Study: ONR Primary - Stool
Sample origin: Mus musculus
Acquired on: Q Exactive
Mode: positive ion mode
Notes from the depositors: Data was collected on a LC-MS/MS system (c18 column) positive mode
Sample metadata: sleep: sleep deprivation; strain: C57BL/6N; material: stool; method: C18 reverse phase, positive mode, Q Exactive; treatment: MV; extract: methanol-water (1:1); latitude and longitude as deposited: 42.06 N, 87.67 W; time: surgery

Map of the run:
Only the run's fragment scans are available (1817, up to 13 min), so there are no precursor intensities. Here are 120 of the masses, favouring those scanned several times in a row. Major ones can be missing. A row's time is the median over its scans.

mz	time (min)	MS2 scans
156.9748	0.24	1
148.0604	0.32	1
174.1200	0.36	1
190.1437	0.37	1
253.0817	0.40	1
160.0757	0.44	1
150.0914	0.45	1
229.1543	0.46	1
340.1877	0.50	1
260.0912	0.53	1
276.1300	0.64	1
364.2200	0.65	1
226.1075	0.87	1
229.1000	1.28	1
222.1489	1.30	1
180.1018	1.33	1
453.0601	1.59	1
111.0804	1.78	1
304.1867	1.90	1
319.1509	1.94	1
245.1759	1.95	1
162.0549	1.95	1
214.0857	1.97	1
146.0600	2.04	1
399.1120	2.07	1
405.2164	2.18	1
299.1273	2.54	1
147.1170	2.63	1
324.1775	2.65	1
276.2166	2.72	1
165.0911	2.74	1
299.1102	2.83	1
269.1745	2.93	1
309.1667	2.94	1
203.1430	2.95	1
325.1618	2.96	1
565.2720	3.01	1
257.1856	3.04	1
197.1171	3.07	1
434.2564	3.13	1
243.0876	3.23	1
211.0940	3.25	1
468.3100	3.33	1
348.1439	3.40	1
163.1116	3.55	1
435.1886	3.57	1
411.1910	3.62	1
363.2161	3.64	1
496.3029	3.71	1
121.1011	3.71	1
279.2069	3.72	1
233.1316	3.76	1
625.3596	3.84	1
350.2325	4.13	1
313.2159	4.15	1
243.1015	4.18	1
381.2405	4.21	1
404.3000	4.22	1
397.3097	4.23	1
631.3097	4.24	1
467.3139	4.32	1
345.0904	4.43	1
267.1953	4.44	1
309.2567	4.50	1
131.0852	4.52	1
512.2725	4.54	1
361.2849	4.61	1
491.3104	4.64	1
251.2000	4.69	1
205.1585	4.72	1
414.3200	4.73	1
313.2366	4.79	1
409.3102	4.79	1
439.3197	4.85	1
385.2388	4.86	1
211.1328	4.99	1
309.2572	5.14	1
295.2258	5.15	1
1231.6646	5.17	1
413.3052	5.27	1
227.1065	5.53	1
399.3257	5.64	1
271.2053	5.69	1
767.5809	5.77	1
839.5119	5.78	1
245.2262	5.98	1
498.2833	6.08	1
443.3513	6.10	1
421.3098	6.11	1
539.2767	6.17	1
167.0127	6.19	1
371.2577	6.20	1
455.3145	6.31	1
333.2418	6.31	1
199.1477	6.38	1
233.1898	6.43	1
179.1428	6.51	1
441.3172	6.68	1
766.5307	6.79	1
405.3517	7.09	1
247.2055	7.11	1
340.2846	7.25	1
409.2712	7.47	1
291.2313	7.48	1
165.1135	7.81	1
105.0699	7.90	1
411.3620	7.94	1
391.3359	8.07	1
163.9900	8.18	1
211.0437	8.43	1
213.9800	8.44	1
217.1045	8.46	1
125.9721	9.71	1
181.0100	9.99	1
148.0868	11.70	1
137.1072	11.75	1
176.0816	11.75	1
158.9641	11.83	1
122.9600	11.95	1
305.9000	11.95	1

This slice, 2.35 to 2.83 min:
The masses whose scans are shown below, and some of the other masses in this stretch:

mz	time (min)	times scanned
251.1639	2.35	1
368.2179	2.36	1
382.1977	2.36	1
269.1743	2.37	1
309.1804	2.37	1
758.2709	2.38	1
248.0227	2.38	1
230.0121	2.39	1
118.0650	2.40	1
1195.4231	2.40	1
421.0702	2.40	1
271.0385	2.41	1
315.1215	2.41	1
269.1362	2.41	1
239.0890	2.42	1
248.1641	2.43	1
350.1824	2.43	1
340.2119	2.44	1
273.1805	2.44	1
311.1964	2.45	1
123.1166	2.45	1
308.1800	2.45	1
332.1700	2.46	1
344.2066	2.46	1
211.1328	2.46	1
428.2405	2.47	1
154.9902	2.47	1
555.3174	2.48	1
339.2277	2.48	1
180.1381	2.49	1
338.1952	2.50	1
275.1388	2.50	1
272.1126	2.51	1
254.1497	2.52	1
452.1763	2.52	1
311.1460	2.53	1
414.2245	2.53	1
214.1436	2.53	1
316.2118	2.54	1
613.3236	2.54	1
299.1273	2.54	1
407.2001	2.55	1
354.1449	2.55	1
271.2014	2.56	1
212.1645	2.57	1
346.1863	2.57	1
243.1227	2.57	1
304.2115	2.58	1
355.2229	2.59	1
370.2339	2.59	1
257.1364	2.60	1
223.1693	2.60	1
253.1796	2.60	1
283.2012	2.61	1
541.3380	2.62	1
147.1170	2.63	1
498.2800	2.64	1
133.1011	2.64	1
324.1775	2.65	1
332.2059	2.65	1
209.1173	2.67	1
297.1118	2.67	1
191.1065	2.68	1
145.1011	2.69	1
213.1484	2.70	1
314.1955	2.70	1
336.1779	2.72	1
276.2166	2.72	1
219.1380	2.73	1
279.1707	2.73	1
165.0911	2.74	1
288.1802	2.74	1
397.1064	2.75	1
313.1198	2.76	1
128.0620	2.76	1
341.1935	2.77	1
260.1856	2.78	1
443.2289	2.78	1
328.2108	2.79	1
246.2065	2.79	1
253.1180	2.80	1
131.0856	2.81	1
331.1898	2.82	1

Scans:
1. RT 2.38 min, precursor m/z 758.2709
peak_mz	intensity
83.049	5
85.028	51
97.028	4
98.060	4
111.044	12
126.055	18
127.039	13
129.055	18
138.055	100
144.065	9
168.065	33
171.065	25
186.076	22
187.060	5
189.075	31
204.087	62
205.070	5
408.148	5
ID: The ion is C30H48NO21+. Class: Organooxygen compounds.
Assigned peaks:
  m/z 83.049 C5H7O+
  m/z 85.028 C4H5O2+
  m/z 97.028 C5H5O2+
  m/z 98.060 C5H8NO+
  m/z 111.044 C6H7O2+
  m/z 126.055 C6H8NO2+
  m/z 127.039 C6H7O3+
  m/z 129.055 C6H9O3+
  m/z 138.055 C7H8NO2+
  m/z 144.065 C6H10NO3+
  m/z 168.065 C8H10NO3+
  m/z 171.065 C8H11O4+
  m/z 186.076 C8H12NO4+
  m/z 187.060 C8H11O5+
  m/z 189.075 C8H13O5+
  m/z 204.087 C8H14NO5+
  m/z 205.070 C8H13O6+

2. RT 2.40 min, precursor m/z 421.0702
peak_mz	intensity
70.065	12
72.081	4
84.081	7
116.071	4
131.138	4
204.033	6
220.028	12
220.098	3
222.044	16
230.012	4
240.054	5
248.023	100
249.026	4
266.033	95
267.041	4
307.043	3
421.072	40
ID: Tentative formulas, best first: C18H17N2O8S+ 0.28. Low-mass fragments fit 84.081 C5H10N+, 70.065 C4H8N+.

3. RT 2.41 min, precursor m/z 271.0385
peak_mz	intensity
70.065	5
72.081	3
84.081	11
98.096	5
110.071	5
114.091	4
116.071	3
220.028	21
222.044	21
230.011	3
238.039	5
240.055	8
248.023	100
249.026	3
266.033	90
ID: Reads as metal adduct ion.

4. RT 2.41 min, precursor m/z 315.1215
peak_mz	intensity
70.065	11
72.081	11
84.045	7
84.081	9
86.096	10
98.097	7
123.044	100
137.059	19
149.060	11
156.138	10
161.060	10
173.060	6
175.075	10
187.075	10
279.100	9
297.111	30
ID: Tentative formulas, best first: C13H20ClN4O3+ 0.15. Neutral losses: H2O to 297.111. Low-mass fragments fit 156.138 C9H18NO+, 123.044 C7H7O2+, 98.097 C6H12N+, 86.096 C5H12N+, 84.081 C5H10N+, 84.045 C4H6NO+, 72.081 C4H10N+, 70.065 C4H8N+.

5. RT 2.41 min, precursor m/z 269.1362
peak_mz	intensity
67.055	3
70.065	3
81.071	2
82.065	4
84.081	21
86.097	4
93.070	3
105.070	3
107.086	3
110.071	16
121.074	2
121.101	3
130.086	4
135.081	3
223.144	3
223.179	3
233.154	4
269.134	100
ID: Low-mass fragments fit 130.086 C6H12NO2+, 110.071 C5H8N3+, 107.086 C8H11+, 105.070 C8H9+, 93.070 C7H9+, 86.097 C5H12N+, 84.081 C5H10N+, 82.065 C5H8N+, 81.071 C6H9+, 70.065 C4H8N+, 67.055 C5H7+. Often a marker: 110.071 (histidine immonium), 86.097 (leucine or isoleucine immonium), 84.081 (lysine or pipecolate immonium); isomers are possible.

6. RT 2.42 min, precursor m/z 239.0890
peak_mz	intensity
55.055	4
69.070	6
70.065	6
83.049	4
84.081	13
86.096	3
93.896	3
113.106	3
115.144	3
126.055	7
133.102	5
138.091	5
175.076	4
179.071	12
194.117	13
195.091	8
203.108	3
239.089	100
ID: Low-mass fragments fit 86.096 C5H12N+, 84.081 C5H10N+, 83.049 C5H7O+, 70.065 C4H8N+, 69.070 C5H9+, 55.055 C4H7+. Often a marker: 86.096 (leucine or isoleucine immonium), 84.081 (lysine or pipecolate immonium), 70.065 (proline immonium); isomers are possible.

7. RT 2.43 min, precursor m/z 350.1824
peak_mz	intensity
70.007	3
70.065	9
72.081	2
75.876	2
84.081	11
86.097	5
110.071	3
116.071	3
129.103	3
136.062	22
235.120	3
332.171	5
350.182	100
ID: Tentative formulas, best first: C16H24N5O4+ 0.80. If right, neutral C16H23N5O4, [M+H]+. Under C16H24N5O4+: fragments: 332.171 C16H22N5O3+, 235.120 C11H15N4O2+, 136.062 C5H6N5+, 129.103 C6H13N2O+, 116.071 C5H10NO2+, 110.071 C5H8N3+, 86.097 C5H12N+, 84.081 C5H10N+, 72.081 C4H10N+, 70.065 C4H8N+. Neutral losses: H2O to 332.171.

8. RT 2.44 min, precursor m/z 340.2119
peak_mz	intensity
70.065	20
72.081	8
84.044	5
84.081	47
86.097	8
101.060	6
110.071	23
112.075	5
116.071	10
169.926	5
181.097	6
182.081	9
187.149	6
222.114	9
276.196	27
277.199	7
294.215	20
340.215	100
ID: Neutral losses: CH2O2 + H2O to 276.196. Low-mass fragments fit 116.071 C5H10NO2+, 110.071 C5H8N3+, 101.060 C5H9O2+, 86.097 C5H12N+, 84.081 C5H10N+, 84.044 C4H6NO+, 72.081 C4H10N+, 70.065 C4H8N+. Often a marker: 110.071 (histidine immonium), 86.097 (leucine or isoleucine immonium), 84.081 (lysine or pipecolate immonium); isomers are possible.

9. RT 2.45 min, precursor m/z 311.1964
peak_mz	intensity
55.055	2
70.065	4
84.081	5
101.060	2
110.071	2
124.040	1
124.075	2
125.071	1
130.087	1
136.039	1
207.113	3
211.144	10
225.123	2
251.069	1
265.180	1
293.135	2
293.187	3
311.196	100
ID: Ion formula probably C16H27N2O4+. This scan alone may not settle the call.
Assigned peaks:
  m/z 55.055 C4H7+
  m/z 70.065 C4H8N+
  m/z 84.081 C5H10N+
  m/z 101.060 C5H9O2+
  m/z 124.040 C6H6NO2+
  m/z 124.075 C7H10NO+
  m/z 125.071 C6H9N2O+
  m/z 130.087 C6H12NO2+
  m/z 136.039 C7H6NO2+
  m/z 207.113 C11H15N2O2+
  m/z 211.144 C11H19N2O2+
  m/z 225.123 C11H17N2O3+
  m/z 293.187 C16H25N2O3+
  m/z 311.196 C16H27N2O4+ (precursor)

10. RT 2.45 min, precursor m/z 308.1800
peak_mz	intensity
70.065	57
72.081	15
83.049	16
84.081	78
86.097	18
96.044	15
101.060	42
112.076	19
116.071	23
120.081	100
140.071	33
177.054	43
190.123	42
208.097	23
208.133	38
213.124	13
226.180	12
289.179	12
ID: Low-mass fragments fit 120.081 C8H10N+, 116.071 C5H10NO2+, 112.076 C6H10NO+, 101.060 C5H9O2+, 86.097 C5H12N+, 84.081 C5H10N+, 83.049 C5H7O+, 72.081 C4H10N+, 70.065 C4H8N+. Often a marker: 120.081 (phenylalanine immonium), 86.097 (leucine or isoleucine immonium), 84.081 (lysine or pipecolate immonium); isomers are possible.

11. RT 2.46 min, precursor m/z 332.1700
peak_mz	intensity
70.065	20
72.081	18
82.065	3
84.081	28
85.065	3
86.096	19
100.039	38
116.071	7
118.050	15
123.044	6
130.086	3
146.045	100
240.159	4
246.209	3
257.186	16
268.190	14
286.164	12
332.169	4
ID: Ion C15H26NO7+, likely [M+H]+ of C15H25NO7; structure open. Class: Carboxylic acids and derivatives.
Assigned peaks:
  m/z 70.065 C4H8N+
  m/z 72.081 C4H10N+
  m/z 84.081 C5H10N+
  m/z 86.096 C5H12N+
  m/z 100.039 C4H6NO2+
  m/z 116.071 C5H10NO2+
  m/z 118.050 C4H8NO3+
  m/z 123.044 C7H7O2+
  m/z 146.045 C5H8NO4+
  m/z 286.164 C14H24NO5+
  m/z 332.169 C15H26NO7+ (precursor)

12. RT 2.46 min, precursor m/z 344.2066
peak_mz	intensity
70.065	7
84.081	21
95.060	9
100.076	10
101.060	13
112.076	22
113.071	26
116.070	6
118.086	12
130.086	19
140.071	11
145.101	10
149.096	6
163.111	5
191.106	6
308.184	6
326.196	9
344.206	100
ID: Neutral losses: H2O to 326.196. Low-mass fragments fit 140.071 C7H10NO2+, 130.086 C6H12NO2+, 118.086 C5H12NO2+, 116.070 C5H10NO2+, 113.071 C5H9N2O+, 112.076 C6H10NO+, 101.060 C5H9O2+, 100.076 C5H10NO+, 95.060 C5H7N2+, 84.081 C5H10N+, 70.065 C4H8N+. Often a marker: 84.081 (lysine or pipecolate immonium), 70.065 (proline immonium); isomers are possible.

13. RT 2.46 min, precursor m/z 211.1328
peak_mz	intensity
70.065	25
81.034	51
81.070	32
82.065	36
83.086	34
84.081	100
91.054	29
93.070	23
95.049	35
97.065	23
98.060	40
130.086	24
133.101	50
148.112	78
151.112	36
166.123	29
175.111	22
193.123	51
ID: Neutral losses: H2O to 193.123, 2 H2O to 175.111, C2H4O2 to 151.112. Low-mass fragments fit 166.123 C10H16NO+, 151.112 C10H15O+, 148.112 C10H14N+, 133.101 C10H13+, 95.049 C6H7O+, 93.070 C7H9+, 91.054 C7H7+, 83.086 C6H11+, 81.070 C6H9+, 81.034 C5H5O+. Often a marker: 91.054 (benzyl or tropylium); isomers are possible.

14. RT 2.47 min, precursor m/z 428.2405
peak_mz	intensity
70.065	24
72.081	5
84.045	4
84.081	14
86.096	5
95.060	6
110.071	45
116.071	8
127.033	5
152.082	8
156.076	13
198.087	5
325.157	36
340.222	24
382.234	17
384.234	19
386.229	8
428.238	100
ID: Neutral losses: C2H2O to 386.229. Low-mass fragments fit 156.076 C6H10N3O2+, 116.071 C5H10NO2+, 110.071 C5H8N3+, 95.060 C5H7N2+, 86.096 C5H12N+, 84.081 C5H10N+, 84.045 C4H6NO+, 72.081 C4H10N+, 70.065 C4H8N+. Often a marker: 110.071 (histidine immonium), 84.081 (lysine or pipecolate immonium), 70.065 (proline immonium); isomers are possible.

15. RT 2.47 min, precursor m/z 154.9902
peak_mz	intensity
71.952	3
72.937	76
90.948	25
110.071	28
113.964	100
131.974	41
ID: Reads as inorganic or metal-containing ion.

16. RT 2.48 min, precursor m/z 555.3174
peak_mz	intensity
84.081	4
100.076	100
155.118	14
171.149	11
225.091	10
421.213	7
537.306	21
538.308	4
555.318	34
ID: Ion formula probably C30H43N4O6+. This scan alone may not settle the call.
Assigned peaks:
  m/z 100.076 C5H10NO+
  m/z 155.118 C8H15N2O+
  m/z 171.149 C9H19N2O+
  m/z 225.091 C15H13O2+
  m/z 421.213 C25H29N2O4+
  m/z 537.306 C30H41N4O5+
  m/z 555.318 C30H43N4O6+ (precursor)

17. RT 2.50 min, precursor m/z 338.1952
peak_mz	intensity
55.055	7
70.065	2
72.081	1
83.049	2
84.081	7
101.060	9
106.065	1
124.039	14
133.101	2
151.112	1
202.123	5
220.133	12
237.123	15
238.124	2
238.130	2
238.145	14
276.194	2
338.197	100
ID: Ion formula probably C18H28NO5+. This scan alone may not settle the call.
Assigned peaks:
  m/z 55.055 C4H7+
  m/z 70.065 C4H8N+
  m/z 72.081 C4H10N+
  m/z 83.049 C5H7O+
  m/z 84.081 C5H10N+
  m/z 101.060 C5H9O2+
  m/z 106.065 C7H8N+
  m/z 124.039 C6H6NO2+
  m/z 133.101 C10H13+
  m/z 151.112 C10H15O+
  m/z 202.123 C13H16NO+
  m/z 220.133 C13H18NO2+
  m/z 338.197 C18H28NO5+ (precursor)
Ranked candidates for C18H27NO5 [M+H]+:
  Neosarranicine, CC=C(C)C(=O)OC1CCN2CCC(COC(=O)C(=CC)CO)C12 (0.14)
  3,6-tigloyloxy-7-hydroxytropane, CC=C(C)C(=O)OC1CC2C(O)C(OC(=O)C(C)=CC)C(C1)N2C (0.06)
  something else (0.80)

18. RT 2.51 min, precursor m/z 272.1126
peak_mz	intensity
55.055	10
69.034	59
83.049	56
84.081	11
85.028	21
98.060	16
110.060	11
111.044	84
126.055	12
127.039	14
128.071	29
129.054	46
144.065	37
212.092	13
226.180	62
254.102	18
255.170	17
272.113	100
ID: The ion is C12H18NO6+.
Assigned peaks:
  m/z 55.055 C4H7+
  m/z 69.034 C4H5O+
  m/z 83.049 C5H7O+
  m/z 84.081 C5H10N+
  m/z 85.028 C4H5O2+
  m/z 98.060 C5H8NO+
  m/z 110.060 C6H8NO+
  m/z 111.044 C6H7O2+
  m/z 126.055 C6H8NO2+
  m/z 127.039 C6H7O3+
  m/z 128.071 C6H10NO2+
  m/z 129.054 C6H9O3+
  m/z 144.065 C6H10NO3+
  m/z 212.092 C10H14NO4+
  m/z 254.102 C12H16NO5+
  m/z 272.113 C12H18NO6+ (precursor)

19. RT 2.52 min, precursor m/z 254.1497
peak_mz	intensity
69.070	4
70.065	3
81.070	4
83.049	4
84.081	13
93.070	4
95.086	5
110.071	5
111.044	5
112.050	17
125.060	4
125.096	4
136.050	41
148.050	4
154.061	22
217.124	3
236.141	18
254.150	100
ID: Ion formula probably C12H20N3O3+.
Assigned peaks:
  m/z 69.070 C5H9+
  m/z 70.065 C4H8N+
  m/z 81.070 C6H9+
  m/z 83.049 C5H7O+
  m/z 84.081 C5H10N+
  m/z 93.070 C7H9+
  m/z 95.086 C7H11+
  m/z 110.071 C5H8N3+
  m/z 111.044 C6H7O2+
  m/z 112.050 C4H6N3O+
  m/z 125.060 C7H9O2+
  m/z 125.096 C8H13O+
  m/z 136.050 C6H6N3O+
  m/z 154.061 C6H8N3O2+
  m/z 254.150 C12H20N3O3+ (precursor)

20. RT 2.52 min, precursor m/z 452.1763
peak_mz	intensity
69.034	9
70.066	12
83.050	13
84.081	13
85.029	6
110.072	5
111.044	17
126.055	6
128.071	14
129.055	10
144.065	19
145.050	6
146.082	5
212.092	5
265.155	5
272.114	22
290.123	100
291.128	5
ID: The ion is C18H30NO12+.
Assigned peaks:
  m/z 69.034 C4H5O+
  m/z 70.066 C4H8N+
  m/z 83.050 C5H7O+
  m/z 84.081 C5H10N+
  m/z 85.029 C4H5O2+
  m/z 111.044 C6H7O2+
  m/z 126.055 C6H8NO2+
  m/z 128.071 C6H10NO2+
  m/z 129.055 C6H9O3+
  m/z 144.065 C6H10NO3+
  m/z 145.050 C6H9O4+
  m/z 146.082 C6H12NO3+
  m/z 212.092 C10H14NO4+
  m/z 272.114 C12H18NO6+
  m/z 290.123 C12H20NO7+

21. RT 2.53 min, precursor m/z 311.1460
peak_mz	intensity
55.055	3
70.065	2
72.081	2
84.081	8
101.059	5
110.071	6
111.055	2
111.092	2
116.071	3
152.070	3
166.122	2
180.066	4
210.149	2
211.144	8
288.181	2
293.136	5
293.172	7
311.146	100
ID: Neutral losses: H2O to 293.136. Low-mass fragments fit 116.071 C5H10NO2+, 111.092 C6H11N2+, 111.055 C5H7N2O+, 110.071 C5H8N3+, 84.081 C5H10N+, 72.081 C4H10N+, 70.065 C4H8N+, 55.055 C4H7+. Often a marker: 110.071 (histidine immonium), 84.081 (lysine or pipecolate immonium), 70.065 (proline immonium); isomers are possible.

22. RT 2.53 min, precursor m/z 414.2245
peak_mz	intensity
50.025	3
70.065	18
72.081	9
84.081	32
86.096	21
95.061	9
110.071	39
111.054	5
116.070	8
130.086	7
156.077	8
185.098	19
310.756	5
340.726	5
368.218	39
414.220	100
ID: Tentative formulas, best first: C19H32N3O7+ 0.27; C20H36N3O2S2+ 0.24. Low-mass fragments fit 156.077 C6H10N3O2+, 116.070 C5H10NO2+, 110.071 C5H8N3+, 95.061 C5H7N2+, 86.096 C5H12N+, 84.081 C5H10N+, 72.081 C4H10N+, 70.065 C4H8N+. Often a marker: 110.071 (histidine immonium), 86.096 (leucine or isoleucine immonium), 84.081 (lysine or pipecolate immonium); isomers are possible.

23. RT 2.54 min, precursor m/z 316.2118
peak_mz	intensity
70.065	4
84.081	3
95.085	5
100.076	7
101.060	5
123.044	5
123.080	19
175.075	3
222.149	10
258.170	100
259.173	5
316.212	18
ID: Ion formula probably C16H30NO5+.
Assigned peaks:
  m/z 70.065 C4H8N+
  m/z 95.085 C7H11+
  m/z 100.076 C5H10NO+
  m/z 101.060 C5H9O2+
  m/z 123.044 C7H7O2+
  m/z 123.080 C8H11O+
  m/z 222.149 C13H20NO2+
  m/z 258.170 C13H24NO4+
  m/z 316.212 C16H30NO5+ (precursor)

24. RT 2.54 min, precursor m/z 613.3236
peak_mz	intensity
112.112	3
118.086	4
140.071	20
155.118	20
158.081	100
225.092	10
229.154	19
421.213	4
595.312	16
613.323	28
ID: Formula only (level 4): C38H42F2N2O3, [M+H]+.
Assigned peaks:
  m/z 155.118 C8H15N2O+
  m/z 158.081 C7H12NO3+
  m/z 225.092 C12H14FO3+
  m/z 229.154 C11H21N2O3+
  m/z 595.312 C38H41F2N2O2+
  m/z 613.323 C38H43F2N2O3+ (precursor)

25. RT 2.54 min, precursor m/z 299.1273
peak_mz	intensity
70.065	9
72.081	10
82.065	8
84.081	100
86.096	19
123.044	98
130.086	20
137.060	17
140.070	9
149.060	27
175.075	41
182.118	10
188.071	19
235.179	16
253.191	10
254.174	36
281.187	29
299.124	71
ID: Low-mass fragments fit 130.086 C6H12NO2+, 123.044 C7H7O2+, 86.096 C5H12N+, 84.081 C5H10N+, 82.065 C5H8N+, 72.081 C4H10N+, 70.065 C4H8N+. Often a marker: 86.096 (leucine or isoleucine immonium), 84.081 (lysine or pipecolate immonium); isomers are possible.

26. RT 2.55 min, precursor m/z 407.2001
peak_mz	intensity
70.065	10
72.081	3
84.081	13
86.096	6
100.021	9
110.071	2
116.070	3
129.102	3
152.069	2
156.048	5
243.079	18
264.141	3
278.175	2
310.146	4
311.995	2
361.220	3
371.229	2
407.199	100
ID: Low-mass fragments fit 129.102 C6H13N2O+, 116.070 C5H10NO2+, 110.071 C5H8N3+, 86.096 C5H12N+, 84.081 C5H10N+, 72.081 C4H10N+, 70.065 C4H8N+. Often a marker: 86.096 (leucine or isoleucine immonium), 84.081 (lysine or pipecolate immonium), 70.065 (proline immonium); isomers are possible.

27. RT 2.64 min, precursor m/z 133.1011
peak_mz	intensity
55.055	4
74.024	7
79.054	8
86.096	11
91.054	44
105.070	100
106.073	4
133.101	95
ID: Neutral losses: C2H4 to 105.070, C3H6 to 91.054. Low-mass fragments fit 105.070 C8H9+, 91.054 C7H7+, 79.054 C6H7+. Often a marker: 91.054 (benzyl or tropylium); isomers are possible.

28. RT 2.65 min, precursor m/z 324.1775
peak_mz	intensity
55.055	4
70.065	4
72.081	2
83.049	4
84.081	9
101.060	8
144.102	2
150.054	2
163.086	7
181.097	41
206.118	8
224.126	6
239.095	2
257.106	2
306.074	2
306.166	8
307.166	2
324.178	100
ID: Ion formula probably C15H27NNaO5+. This scan alone may not settle the call.

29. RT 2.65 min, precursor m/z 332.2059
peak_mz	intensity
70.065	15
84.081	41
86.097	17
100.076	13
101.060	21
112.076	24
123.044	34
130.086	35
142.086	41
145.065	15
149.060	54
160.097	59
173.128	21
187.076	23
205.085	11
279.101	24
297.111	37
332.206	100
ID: Ion formula probably C16H30NO6+. This scan alone may not settle the call.
Assigned peaks:
  m/z 70.065 C4H8N+
  m/z 84.081 C5H10N+
  m/z 86.097 C5H12N+
  m/z 100.076 C5H10NO+
  m/z 101.060 C5H9O2+
  m/z 112.076 C6H10NO+
  m/z 123.044 C7H7O2+
  m/z 130.086 C6H12NO2+
  m/z 142.086 C7H12NO2+
  m/z 145.065 C10H9O+
  m/z 149.060 C9H9O2+
  m/z 160.097 C7H14NO3+
  m/z 332.206 C16H30NO6+ (precursor)

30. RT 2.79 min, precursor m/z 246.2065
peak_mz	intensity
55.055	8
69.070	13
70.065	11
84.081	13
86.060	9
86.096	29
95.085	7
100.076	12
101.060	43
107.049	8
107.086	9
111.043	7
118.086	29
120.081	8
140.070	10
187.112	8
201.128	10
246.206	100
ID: Ion formula probably C13H28NO3+.
Assigned peaks:
  m/z 55.055 C4H7+
  m/z 69.070 C5H9+
  m/z 70.065 C4H8N+
  m/z 84.081 C5H10N+
  m/z 86.060 C4H8NO+
  m/z 86.096 C5H12N+
  m/z 95.085 C7H11+
  m/z 100.076 C5H10NO+
  m/z 101.060 C5H9O2+
  m/z 107.049 C7H7O+
  m/z 107.086 C8H11+
  m/z 111.043 C6H7O2+
  m/z 118.086 C5H12NO2+
  m/z 120.081 C8H10N+
  m/z 246.206 C13H28NO3+ (precursor)

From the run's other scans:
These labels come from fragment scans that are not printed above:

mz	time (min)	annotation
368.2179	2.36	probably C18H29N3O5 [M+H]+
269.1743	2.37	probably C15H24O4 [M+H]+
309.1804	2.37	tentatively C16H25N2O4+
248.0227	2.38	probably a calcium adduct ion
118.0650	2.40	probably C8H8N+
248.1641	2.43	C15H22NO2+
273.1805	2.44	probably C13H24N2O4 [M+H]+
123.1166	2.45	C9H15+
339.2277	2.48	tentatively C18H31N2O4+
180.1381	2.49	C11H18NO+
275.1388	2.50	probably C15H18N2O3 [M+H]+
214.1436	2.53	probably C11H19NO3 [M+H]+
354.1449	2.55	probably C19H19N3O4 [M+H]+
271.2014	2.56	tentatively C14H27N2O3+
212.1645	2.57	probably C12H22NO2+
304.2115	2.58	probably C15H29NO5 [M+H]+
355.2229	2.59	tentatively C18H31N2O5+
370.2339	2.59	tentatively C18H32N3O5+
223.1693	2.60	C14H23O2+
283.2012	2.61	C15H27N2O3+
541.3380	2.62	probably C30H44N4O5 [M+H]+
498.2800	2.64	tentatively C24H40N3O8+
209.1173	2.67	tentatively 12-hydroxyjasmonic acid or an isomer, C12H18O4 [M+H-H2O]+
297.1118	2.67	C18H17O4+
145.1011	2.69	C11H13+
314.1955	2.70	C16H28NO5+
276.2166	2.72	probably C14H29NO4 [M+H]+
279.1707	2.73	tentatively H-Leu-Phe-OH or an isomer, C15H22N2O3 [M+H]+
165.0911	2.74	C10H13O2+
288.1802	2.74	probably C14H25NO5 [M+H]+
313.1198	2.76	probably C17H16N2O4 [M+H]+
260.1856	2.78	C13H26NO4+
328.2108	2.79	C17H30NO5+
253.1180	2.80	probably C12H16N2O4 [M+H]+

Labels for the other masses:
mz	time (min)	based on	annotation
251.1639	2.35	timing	probably [M+H-H2O]+ of the molecule that gives 269.1743 (C15H24O4)
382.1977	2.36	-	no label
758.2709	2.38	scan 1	C30H48NO21+
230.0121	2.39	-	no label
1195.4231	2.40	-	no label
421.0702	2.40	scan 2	no label
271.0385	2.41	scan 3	probably a metal adduct ion
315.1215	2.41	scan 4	no label
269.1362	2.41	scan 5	no label
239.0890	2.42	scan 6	no label
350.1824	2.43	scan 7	no label
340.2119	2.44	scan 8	no label
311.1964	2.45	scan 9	tentatively C16H27N2O4+
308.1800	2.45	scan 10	no label
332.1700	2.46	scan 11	probably C15H25NO7 [M+H]+
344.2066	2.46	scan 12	no label
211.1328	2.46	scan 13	no label
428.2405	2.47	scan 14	no label
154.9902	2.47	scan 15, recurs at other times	probably an inorganic or metal-containing ion (perhaps background, or a peak's tail)
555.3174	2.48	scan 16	tentatively C30H43N4O6+
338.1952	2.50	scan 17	tentatively C18H28NO5+
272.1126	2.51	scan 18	C12H18NO6+
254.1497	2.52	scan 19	tentatively C12H20N3O3+
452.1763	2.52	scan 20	C18H30NO12+
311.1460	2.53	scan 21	no label
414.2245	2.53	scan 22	no label
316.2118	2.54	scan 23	tentatively C16H30NO5+
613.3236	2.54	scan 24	probably C38H42F2N2O3 [M+H]+
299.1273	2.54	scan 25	no label
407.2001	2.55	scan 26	no label
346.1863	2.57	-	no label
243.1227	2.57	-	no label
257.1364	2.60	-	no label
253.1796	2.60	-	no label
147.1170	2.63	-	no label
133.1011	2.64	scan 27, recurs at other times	no label (perhaps background, or a peak's tail)
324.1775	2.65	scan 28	tentatively C15H27NNaO5+
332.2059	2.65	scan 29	tentatively C16H30NO6+
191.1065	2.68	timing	probably [M+H-2H2O]+ of the molecule that gives 209.1173 (tentatively 12-hydroxyjasmonic acid or an isomer)
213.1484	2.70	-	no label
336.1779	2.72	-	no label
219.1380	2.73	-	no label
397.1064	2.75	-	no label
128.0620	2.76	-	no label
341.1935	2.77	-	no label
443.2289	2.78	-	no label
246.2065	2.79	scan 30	tentatively C13H28NO3+
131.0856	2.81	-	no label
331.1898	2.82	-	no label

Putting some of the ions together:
- At 2.37 min, 2 masses probably come from one molecule, C15H24O4: 269.1743 [M+H]+ and 251.1639 [M+H-H2O]+.
- At 2.67 min, 2 masses probably come from one molecule, tentatively 12-hydroxyjasmonic acid or an isomer (C12H18O4): 209.1173 [M+H-H2O]+ and 191.1065 [M+H-2H2O]+.